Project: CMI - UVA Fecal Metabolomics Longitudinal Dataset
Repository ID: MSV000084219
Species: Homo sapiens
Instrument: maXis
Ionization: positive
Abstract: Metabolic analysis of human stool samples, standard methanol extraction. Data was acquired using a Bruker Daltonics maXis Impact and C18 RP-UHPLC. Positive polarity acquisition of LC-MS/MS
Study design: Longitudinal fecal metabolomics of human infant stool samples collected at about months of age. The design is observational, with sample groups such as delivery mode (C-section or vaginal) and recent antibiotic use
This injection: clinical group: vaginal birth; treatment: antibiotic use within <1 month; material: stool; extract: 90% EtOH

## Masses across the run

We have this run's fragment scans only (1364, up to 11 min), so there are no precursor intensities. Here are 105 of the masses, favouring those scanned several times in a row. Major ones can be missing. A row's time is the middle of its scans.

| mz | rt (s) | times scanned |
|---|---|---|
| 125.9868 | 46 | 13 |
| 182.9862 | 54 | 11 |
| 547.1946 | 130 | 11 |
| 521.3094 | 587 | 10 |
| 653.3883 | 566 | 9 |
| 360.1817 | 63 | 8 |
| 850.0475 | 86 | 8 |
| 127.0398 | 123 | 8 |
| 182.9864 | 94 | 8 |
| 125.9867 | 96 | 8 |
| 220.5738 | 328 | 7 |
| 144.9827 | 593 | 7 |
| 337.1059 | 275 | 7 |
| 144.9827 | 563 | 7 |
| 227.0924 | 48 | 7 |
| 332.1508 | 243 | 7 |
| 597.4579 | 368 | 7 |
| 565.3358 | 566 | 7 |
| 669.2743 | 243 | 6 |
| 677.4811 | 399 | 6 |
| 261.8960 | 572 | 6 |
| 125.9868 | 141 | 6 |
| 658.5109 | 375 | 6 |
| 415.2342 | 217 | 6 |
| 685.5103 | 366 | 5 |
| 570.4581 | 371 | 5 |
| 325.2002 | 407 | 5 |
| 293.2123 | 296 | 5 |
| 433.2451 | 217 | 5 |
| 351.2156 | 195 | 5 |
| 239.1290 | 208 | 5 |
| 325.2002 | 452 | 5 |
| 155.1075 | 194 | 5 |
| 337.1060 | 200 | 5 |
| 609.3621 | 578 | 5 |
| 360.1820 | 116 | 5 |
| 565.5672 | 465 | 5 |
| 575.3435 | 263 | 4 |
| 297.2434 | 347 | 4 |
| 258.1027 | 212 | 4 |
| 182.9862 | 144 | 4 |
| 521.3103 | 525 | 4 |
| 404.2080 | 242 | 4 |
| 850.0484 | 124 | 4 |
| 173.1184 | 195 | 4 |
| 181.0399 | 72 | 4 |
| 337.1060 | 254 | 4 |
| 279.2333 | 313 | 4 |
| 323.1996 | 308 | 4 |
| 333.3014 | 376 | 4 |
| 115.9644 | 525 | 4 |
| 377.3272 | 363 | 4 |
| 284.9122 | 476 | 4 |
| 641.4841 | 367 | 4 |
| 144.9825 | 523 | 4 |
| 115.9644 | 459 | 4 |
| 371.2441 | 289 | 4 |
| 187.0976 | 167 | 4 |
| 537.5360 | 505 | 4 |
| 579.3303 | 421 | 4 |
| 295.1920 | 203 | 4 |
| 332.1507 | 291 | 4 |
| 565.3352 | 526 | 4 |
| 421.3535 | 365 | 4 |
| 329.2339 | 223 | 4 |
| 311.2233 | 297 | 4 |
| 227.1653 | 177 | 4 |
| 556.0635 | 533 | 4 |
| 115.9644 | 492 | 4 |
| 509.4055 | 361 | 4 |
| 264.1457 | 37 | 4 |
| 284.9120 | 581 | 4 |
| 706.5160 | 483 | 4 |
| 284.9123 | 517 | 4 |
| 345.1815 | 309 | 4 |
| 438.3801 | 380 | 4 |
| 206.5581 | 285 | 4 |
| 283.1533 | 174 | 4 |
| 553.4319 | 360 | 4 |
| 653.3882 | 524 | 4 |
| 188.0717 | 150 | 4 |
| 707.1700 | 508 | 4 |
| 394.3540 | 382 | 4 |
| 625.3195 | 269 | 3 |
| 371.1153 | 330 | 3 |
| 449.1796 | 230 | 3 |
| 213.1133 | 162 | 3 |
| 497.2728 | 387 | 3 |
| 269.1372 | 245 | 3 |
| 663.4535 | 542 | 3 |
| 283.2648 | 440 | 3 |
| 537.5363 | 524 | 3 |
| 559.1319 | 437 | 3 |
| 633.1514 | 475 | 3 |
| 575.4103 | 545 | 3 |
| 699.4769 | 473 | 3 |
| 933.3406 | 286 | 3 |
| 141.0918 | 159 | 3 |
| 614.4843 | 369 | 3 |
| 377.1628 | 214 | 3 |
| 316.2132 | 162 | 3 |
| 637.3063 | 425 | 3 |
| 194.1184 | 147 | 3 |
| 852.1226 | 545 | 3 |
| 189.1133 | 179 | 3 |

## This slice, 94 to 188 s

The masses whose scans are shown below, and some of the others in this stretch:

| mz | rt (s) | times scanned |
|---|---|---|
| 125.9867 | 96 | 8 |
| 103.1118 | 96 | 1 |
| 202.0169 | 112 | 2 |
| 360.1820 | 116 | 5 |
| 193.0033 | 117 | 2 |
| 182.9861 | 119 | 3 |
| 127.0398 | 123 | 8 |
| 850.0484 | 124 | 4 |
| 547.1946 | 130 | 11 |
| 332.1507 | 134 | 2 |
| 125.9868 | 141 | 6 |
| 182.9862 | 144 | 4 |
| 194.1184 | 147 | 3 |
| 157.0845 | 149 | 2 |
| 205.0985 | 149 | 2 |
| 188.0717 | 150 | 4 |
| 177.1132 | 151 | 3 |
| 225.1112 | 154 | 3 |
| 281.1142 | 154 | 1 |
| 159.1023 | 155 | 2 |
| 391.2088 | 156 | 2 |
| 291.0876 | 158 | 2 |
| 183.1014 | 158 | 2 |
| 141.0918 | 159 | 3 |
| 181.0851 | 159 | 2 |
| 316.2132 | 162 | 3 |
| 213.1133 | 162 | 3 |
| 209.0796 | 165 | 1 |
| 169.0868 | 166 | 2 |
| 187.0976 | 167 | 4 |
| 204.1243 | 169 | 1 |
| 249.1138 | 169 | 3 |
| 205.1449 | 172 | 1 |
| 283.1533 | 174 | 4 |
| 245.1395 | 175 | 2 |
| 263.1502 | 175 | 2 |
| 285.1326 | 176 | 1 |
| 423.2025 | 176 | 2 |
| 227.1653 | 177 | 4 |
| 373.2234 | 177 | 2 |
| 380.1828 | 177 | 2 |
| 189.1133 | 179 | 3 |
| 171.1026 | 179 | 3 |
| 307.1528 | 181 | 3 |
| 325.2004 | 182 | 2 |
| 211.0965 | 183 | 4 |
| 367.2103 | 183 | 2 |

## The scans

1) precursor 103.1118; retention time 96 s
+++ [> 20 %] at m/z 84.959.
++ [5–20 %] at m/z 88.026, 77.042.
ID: Composition C6H15O+; not identified further. Some main peaks are unassigned, so the spectrum may be mixed.

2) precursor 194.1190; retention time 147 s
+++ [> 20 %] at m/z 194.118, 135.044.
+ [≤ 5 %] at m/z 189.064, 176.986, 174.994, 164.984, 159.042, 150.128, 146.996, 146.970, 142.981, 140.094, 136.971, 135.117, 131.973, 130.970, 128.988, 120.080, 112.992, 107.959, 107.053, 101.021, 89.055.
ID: Composition C11H16NO2+; not identified further. A better scan would help confirm this.
Annotated peaks: 135.044: C8H7O2+ loss of C3H9N; 135.117: C10H15+ loss of CHNO2; 150.128: C10H16N+ loss of CO2; 194.118: C11H16NO2+ precursor

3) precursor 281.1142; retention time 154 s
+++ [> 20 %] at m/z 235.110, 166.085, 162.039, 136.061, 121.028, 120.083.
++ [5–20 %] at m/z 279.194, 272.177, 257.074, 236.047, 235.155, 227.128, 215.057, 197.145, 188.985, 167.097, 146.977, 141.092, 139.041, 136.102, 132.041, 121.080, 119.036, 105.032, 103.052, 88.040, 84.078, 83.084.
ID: Tentative composition C13H17N2O5+.

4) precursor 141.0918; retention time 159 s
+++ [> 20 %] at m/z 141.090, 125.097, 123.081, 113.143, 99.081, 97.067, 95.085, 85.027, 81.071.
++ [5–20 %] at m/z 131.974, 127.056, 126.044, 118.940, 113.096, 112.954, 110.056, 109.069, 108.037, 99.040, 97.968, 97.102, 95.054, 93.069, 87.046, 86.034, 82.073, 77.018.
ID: C8H13O2+; most likely C8H12O2 as [M+H]+. No structure assigned.

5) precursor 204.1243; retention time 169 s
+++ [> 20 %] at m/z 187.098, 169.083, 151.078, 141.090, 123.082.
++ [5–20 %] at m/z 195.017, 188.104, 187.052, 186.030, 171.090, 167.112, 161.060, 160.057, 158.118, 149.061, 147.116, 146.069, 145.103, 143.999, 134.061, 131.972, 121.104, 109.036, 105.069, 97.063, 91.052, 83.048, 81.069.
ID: Composition C9H18NO4+; not identified further. A better scan would help confirm this.

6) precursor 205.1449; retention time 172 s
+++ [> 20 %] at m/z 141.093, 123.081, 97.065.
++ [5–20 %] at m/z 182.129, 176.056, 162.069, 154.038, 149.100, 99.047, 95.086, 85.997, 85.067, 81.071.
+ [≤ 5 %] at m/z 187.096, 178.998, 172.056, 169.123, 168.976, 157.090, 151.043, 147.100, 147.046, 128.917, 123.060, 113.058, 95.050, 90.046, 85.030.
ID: C10H21O4+; most likely C10H20O4 as [M+H]+. No structure assigned. A better scan would help confirm this.
Annotated peaks: 81.071: C6H9+; 95.050: C6H7O+; 95.086: C7H11+; 97.065: C6H9O+; 123.081: C8H11O+; 169.123: C10H17O2+ loss of 2 H2O

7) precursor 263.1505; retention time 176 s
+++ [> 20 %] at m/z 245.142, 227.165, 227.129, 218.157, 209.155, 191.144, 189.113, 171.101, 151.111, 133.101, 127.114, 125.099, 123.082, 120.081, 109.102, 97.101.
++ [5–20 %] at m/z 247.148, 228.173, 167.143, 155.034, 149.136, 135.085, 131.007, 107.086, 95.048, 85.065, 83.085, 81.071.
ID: Mass differences fit 2 H2O to 227.129. Small ions: 133.101 C10H13+, 120.081 C8H10N+, 109.102 C8H13+, 97.101 C7H13+, 83.085 C6H11+, 81.071 C6H9+. Often a marker: 120.081 (phenylalanine immonium); isomers are possible.

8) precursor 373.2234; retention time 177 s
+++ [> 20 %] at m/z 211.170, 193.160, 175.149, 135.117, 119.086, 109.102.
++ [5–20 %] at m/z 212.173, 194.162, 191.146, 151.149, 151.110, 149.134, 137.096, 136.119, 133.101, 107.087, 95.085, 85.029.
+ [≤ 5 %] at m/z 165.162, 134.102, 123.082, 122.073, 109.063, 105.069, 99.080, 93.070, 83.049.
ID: C19H33O7+; most likely C19H32O7 as [M+H]+. No structure assigned. Likely class: Fatty Acyls.
Annotated peaks: 85.029: C4H5O2+; 95.085: C7H11+; 99.080: C6H11O+; 107.087: C8H11+; 109.102: C8H13+; 119.086: C9H11+; 133.101: C10H13+; 135.117: C10H15+; 137.096: C9H13O+; 149.134: C11H17+; 151.149: C11H19+; 175.149: C13H19+; 193.160: C13H21O+; 211.170: C13H23O2+
Possible structures for C19H32O7 [M+H]+ (probability): CC1=CC(=O)CC(C)(C)C1CCC(C)OC1OC(CO)C(O)C(O)C1O, p=0.12; other, p=0.88

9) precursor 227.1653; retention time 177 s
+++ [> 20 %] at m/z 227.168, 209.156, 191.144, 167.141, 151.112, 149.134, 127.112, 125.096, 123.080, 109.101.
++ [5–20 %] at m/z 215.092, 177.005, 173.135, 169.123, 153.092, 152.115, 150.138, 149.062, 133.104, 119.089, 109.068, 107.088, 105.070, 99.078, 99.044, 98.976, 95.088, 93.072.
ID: C13H23O3+; most likely C13H22O3 as [M+H]+. No structure assigned.
Annotated peaks: 99.044: C5H7O2+; 105.070: C8H9+; 109.101: C8H13+; 123.080: C8H11O+; 125.096: C8H13O+; 127.112: C8H15O+; 149.134: C11H17+ loss of C2H6O3; 151.112: C10H15O+ loss of C3H8O2; 153.092: C9H13O2+ loss of C4H10O; 169.123: C10H17O2+ loss of C3H6O; 191.144: C13H19O+ loss of 2 H2O
Possible structures for C13H22O3 [M+H]+ (probability): 6,6-dimethyl-2,5,10-undecanetrione, CC(=O)CCCC(C)(C)C(=O)CCC(C)=O, p=0.19; other, p=0.81

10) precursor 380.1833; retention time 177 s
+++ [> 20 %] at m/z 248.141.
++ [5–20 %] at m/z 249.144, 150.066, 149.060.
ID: Likely CCCCCC(=O)Cc1cnc2ccn(C3OC(CO)C(O)C3O)c(=O)n12 (C18H25N3O6, [M+H]+). Likely class: Pyrimidine nucleosides.
Annotated peaks: 149.060: C9H9O2+; 150.066: C7H8N3O+; 248.141: C13H18N3O2+ (piece *n1ccc2ncc(CC(=O)CCCCC)n2c1=O)
Possible structures for C18H25N3O6 [M+H]+ (probability): CCCCCC(=O)Cc1cnc2ccn(C3OC(CO)C(O)C3O)c(=O)n12, p=0.76; other, p=0.24

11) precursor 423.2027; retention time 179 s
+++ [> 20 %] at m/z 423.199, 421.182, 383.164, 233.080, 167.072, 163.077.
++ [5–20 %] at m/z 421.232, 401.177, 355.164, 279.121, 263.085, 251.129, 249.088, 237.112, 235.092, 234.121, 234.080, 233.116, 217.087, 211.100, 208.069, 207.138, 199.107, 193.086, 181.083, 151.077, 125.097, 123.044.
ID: [M+H]+ of C22H30O8; best candidate, uncertain: 5,5'-Dimethoxysecoisolariciresinol, COc1cc(CC(CO)C(CO)Cc2cc(OC)c(O)c(OC)c2)cc(OC)c1O. Likely class: Dibenzylbutane lignans. A better scan would help confirm this.
Annotated peaks: 123.044: C7H7O2+; 125.097: C8H13O+; 163.077: C10H11O2+; 167.072: C9H11O3+; 193.086: C11H13O3+; 207.138: C13H19O2+; 217.087: C13H13O3+; 233.080: C13H13O4+; 237.112: C13H17O4+; 251.129: C14H19O4+; 423.199: C22H31O8+ precursor
Possible structures for C22H30O8 [M+H]+ (probability): 5,5'-Dimethoxysecoisolariciresinol, COc1cc(CC(CO)C(CO)Cc2cc(OC)c(O)c(OC)c2)cc(OC)c1O, p=0.52; other, p=0.48

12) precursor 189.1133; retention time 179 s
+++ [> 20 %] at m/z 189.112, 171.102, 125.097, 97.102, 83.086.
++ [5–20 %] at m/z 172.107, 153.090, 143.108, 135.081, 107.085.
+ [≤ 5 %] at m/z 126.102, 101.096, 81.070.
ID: [M+H]+ of Azelaic acid (C9H16O4); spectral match. O=C(O)CCCCCCCC(=O)O. Compound class: Lipids and lipid-like molecules / Fatty Acyls.
Annotated peaks: 83.086: C6H11+; 97.102: C7H13+ loss of C2H4O4; 107.085: C8H11+; 125.097: C8H13O+ loss of CH2O2 + H2O; 135.081: C9H11O+ loss of 3 H2O; 143.108: C8H15O2+ loss of CH2O2; 153.090: C9H13O2+ loss of 2 H2O; 171.102: C9H15O3+ loss of H2O; 189.112: C9H17O4+ precursor

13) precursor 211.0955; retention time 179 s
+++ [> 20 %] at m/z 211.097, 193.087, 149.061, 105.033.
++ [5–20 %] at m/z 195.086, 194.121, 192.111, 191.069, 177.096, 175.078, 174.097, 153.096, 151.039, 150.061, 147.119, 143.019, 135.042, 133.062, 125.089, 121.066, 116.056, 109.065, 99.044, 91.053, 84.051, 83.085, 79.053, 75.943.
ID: [M+H]+ of C11H14O4; best candidate, uncertain: 2-(2-Hydroxyethoxy)ethyl benzoate, O=C(OCCOCCO)c1ccccc1. A better scan would help confirm this.
Annotated peaks: 83.085: C6H11+; 99.044: C5H7O2+; 105.033: C7H5O+; 109.065: C7H9O+; 121.066: C8H9O+ loss of C3H6O3; 149.061: C9H9O2+ loss of C2H6O2; 151.039: C8H7O3+ loss of C3H8O; 193.087: C11H13O3+ loss of H2O; 211.097: C11H15O4+ precursor
Possible structures for C11H14O4 [M+H]+ (probability): 2-(2-Hydroxyethoxy)ethyl benzoate, O=C(OCCOCCO)c1ccccc1, p=0.70; other, p=0.30

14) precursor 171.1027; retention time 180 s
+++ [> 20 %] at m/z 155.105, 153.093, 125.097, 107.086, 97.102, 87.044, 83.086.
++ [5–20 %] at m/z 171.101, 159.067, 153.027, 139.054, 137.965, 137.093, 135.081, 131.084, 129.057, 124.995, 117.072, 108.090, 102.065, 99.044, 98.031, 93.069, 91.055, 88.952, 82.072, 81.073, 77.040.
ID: Comes out with scan 12, and the two masses fit one molecule, C9H16O4, as [M+H]+ there and [M+H-H2O]+ here. The ion is then C9H15O3+.
Annotated peaks: 83.086: C6H11+ loss of C3H4O3; 87.044: C4H7O2+ loss of C5H8O; 91.055: C7H7+; 93.069: C7H9+ loss of C2H6O3; 97.102: C7H13+ loss of C2H2O3; 99.044: C5H7O2+ loss of C4H8O; 107.086: C8H11+ loss of CH2O2 + H2O; 125.097: C8H13O+ loss of CH2O2; 135.081: C9H11O+ loss of 2 H2O; 171.101: C9H15O3+ precursor
Possible structures for C9H14O3 [M+H]+ (probability): 3-butyl-3-methyloxolane-2,5-dione, CCCCC1(C)CC(=O)OC1=O, p=0.07; 3,3,4,4-tetramethyloxane-2,6-dione, CC1(C)CC(=O)OC(=O)C1(C)C, p=0.05; other, p=0.88

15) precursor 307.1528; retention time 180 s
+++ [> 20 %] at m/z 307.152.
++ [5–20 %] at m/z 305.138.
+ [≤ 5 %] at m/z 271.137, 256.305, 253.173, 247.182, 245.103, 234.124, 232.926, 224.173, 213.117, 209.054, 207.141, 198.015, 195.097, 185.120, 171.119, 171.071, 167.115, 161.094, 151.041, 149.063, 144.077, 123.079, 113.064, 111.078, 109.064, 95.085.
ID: Tentative composition C15H24NaO5+. A better scan would help confirm this.

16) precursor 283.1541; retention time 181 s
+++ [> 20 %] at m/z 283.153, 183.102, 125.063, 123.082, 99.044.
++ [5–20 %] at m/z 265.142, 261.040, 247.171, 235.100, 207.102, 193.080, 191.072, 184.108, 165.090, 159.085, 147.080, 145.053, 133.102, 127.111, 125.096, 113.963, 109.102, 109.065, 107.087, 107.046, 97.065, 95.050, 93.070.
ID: C15H23O5+; most likely C15H22O5 as [M+H]+. No structure assigned.

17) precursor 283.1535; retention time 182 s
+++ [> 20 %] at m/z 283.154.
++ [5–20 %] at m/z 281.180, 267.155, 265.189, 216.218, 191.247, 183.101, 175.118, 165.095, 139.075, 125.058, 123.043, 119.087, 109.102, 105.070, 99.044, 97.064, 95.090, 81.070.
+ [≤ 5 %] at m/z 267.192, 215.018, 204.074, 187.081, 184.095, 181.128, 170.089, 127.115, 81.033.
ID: Tentative composition C15H23O5+.

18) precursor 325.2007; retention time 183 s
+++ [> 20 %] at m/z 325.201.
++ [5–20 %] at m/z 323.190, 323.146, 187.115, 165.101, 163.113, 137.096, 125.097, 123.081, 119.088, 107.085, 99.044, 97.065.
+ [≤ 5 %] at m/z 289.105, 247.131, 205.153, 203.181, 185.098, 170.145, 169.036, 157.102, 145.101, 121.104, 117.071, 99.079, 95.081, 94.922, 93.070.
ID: Tentative composition C18H29O5+.

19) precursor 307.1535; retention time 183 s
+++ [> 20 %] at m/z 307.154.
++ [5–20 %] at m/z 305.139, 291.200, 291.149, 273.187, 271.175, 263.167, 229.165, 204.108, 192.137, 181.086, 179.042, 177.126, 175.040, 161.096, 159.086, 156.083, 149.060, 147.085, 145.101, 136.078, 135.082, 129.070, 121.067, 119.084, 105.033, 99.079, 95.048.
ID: Tentative composition C17H23O5+.

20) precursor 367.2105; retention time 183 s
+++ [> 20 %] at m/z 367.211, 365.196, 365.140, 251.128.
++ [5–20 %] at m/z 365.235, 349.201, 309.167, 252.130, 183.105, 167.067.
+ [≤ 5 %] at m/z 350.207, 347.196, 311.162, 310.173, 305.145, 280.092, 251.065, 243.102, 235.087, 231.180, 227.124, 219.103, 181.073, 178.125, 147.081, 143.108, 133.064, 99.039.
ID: Tentative composition C18H32NaO6+. A better scan would help confirm this.

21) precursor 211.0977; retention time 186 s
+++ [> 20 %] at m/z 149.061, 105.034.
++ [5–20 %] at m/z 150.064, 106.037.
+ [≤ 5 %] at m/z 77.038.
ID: Likely 2-(2-Hydroxyethoxy)ethyl benzoate, O=C(OCCOCCO)c1ccccc1 (C11H14O4, [M+H]+). Likely class: Benzene and substituted derivatives.
Annotated peaks: 77.038: C6H5+ phenyl; 105.034: C7H5O+ benzoyl; 149.061: C9H9O2+ (piece *CCOC(=O)c1ccccc1)
Possible structures for C11H14O4 [M+H]+ (probability): 2-(2-Hydroxyethoxy)ethyl benzoate, O=C(OCCOCCO)c1ccccc1, p=0.76; other, p=0.24

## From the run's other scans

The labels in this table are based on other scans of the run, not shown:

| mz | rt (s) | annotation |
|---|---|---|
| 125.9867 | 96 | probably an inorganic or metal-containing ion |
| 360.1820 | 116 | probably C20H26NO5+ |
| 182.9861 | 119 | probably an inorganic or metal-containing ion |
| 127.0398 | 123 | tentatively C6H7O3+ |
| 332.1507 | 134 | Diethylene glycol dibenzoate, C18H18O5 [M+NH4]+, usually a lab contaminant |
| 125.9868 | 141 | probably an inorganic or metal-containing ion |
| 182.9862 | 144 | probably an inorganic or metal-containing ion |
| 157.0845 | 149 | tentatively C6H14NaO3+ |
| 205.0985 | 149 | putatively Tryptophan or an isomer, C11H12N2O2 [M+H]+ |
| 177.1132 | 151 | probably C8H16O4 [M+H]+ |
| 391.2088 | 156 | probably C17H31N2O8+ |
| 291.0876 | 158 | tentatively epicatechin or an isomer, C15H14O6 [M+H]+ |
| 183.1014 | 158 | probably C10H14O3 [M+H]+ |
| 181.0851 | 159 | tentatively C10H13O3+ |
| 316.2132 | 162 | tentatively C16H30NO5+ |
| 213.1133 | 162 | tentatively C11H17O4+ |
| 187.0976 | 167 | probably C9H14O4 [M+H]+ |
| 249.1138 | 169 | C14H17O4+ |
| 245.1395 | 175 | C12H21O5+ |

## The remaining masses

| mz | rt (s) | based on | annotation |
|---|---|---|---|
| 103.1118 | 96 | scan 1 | probably C6H15O+ (the spectrum may be mixed) |
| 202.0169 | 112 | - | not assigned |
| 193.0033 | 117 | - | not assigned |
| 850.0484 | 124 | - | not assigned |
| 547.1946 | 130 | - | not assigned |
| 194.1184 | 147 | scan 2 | probably C11H16NO2+ |
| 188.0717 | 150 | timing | probably [M+H-NH3]+ of the molecule that gives 205.0985 (putatively Tryptophan or an isomer) |
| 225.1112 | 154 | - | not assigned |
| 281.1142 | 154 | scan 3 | tentatively C13H17N2O5+ |
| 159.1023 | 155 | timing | probably [M+H-H2O]+ of the molecule that gives 177.1132 (C8H16O4) |
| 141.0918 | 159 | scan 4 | probably C8H12O2 [M+H]+ |
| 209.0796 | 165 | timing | probably [M+Na]+ of the molecule that gives 187.0976 (C9H14O4) |
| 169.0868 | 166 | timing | probably [M+H-H2O]+ of the molecule that gives 187.0976 (C9H14O4) |
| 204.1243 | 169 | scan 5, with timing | probably [M+NH4]+ of the molecule that gives 187.0976 (C9H14O4) |
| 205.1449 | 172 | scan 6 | probably C10H20O4 [M+H]+ |
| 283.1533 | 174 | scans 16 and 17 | probably C15H22O5 [M+H]+ |
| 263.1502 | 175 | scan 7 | not assigned |
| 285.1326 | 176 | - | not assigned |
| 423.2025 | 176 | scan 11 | tentatively 5,5'-Dimethoxysecoisolariciresinol, C22H30O8 [M+H]+ |
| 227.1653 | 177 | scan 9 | probably C13H22O3 [M+H]+ |
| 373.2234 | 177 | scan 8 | probably C19H32O7 [M+H]+ |
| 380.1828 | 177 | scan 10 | likely CCCCCC(=O)Cc1cnc2ccn(C3OC(CO)C(O)C3O)c(=O)n12, C18H25N3O6 [M+H]+ |
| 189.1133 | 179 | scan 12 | putatively Azelaic acid, C9H16O4 [M+H]+ |
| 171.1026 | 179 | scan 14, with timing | probably [M+H-H2O]+ of the molecule that gives 189.1133 (putatively Azelaic acid) |
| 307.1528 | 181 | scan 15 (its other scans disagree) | tentatively C15H24NaO5+ |
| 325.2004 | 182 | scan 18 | tentatively C18H29O5+ |
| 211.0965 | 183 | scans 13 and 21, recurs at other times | likely 2-(2-Hydroxyethoxy)ethyl benzoate, C11H14O4 [M+H]+, usually a lab contaminant (perhaps background, or a peak's tail) |
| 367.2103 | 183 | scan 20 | tentatively C18H32NaO6+ |

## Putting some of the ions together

- At 149 s, 2 masses probably come from one molecule, putatively Tryptophan or an isomer (C11H12N2O2): 205.0985 [M+H]+ and 188.0717 [M+H-NH3]+.
- At 151 s, 2 masses probably come from one molecule, C8H16O4: 177.1132 [M+H]+ and 159.1023 [M+H-H2O]+.
- At 167 s, 4 masses probably come from one molecule, C9H14O4: 187.0976 [M+H]+, 209.0796 [M+Na]+, 204.1243 [M+NH4]+ and 169.0868 [M+H-H2O]+.
- At 179 s, 2 masses probably come from one molecule, putatively Azelaic acid (C9H16O4): 189.1133 [M+H]+ and 171.1026 [M+H-H2O]+.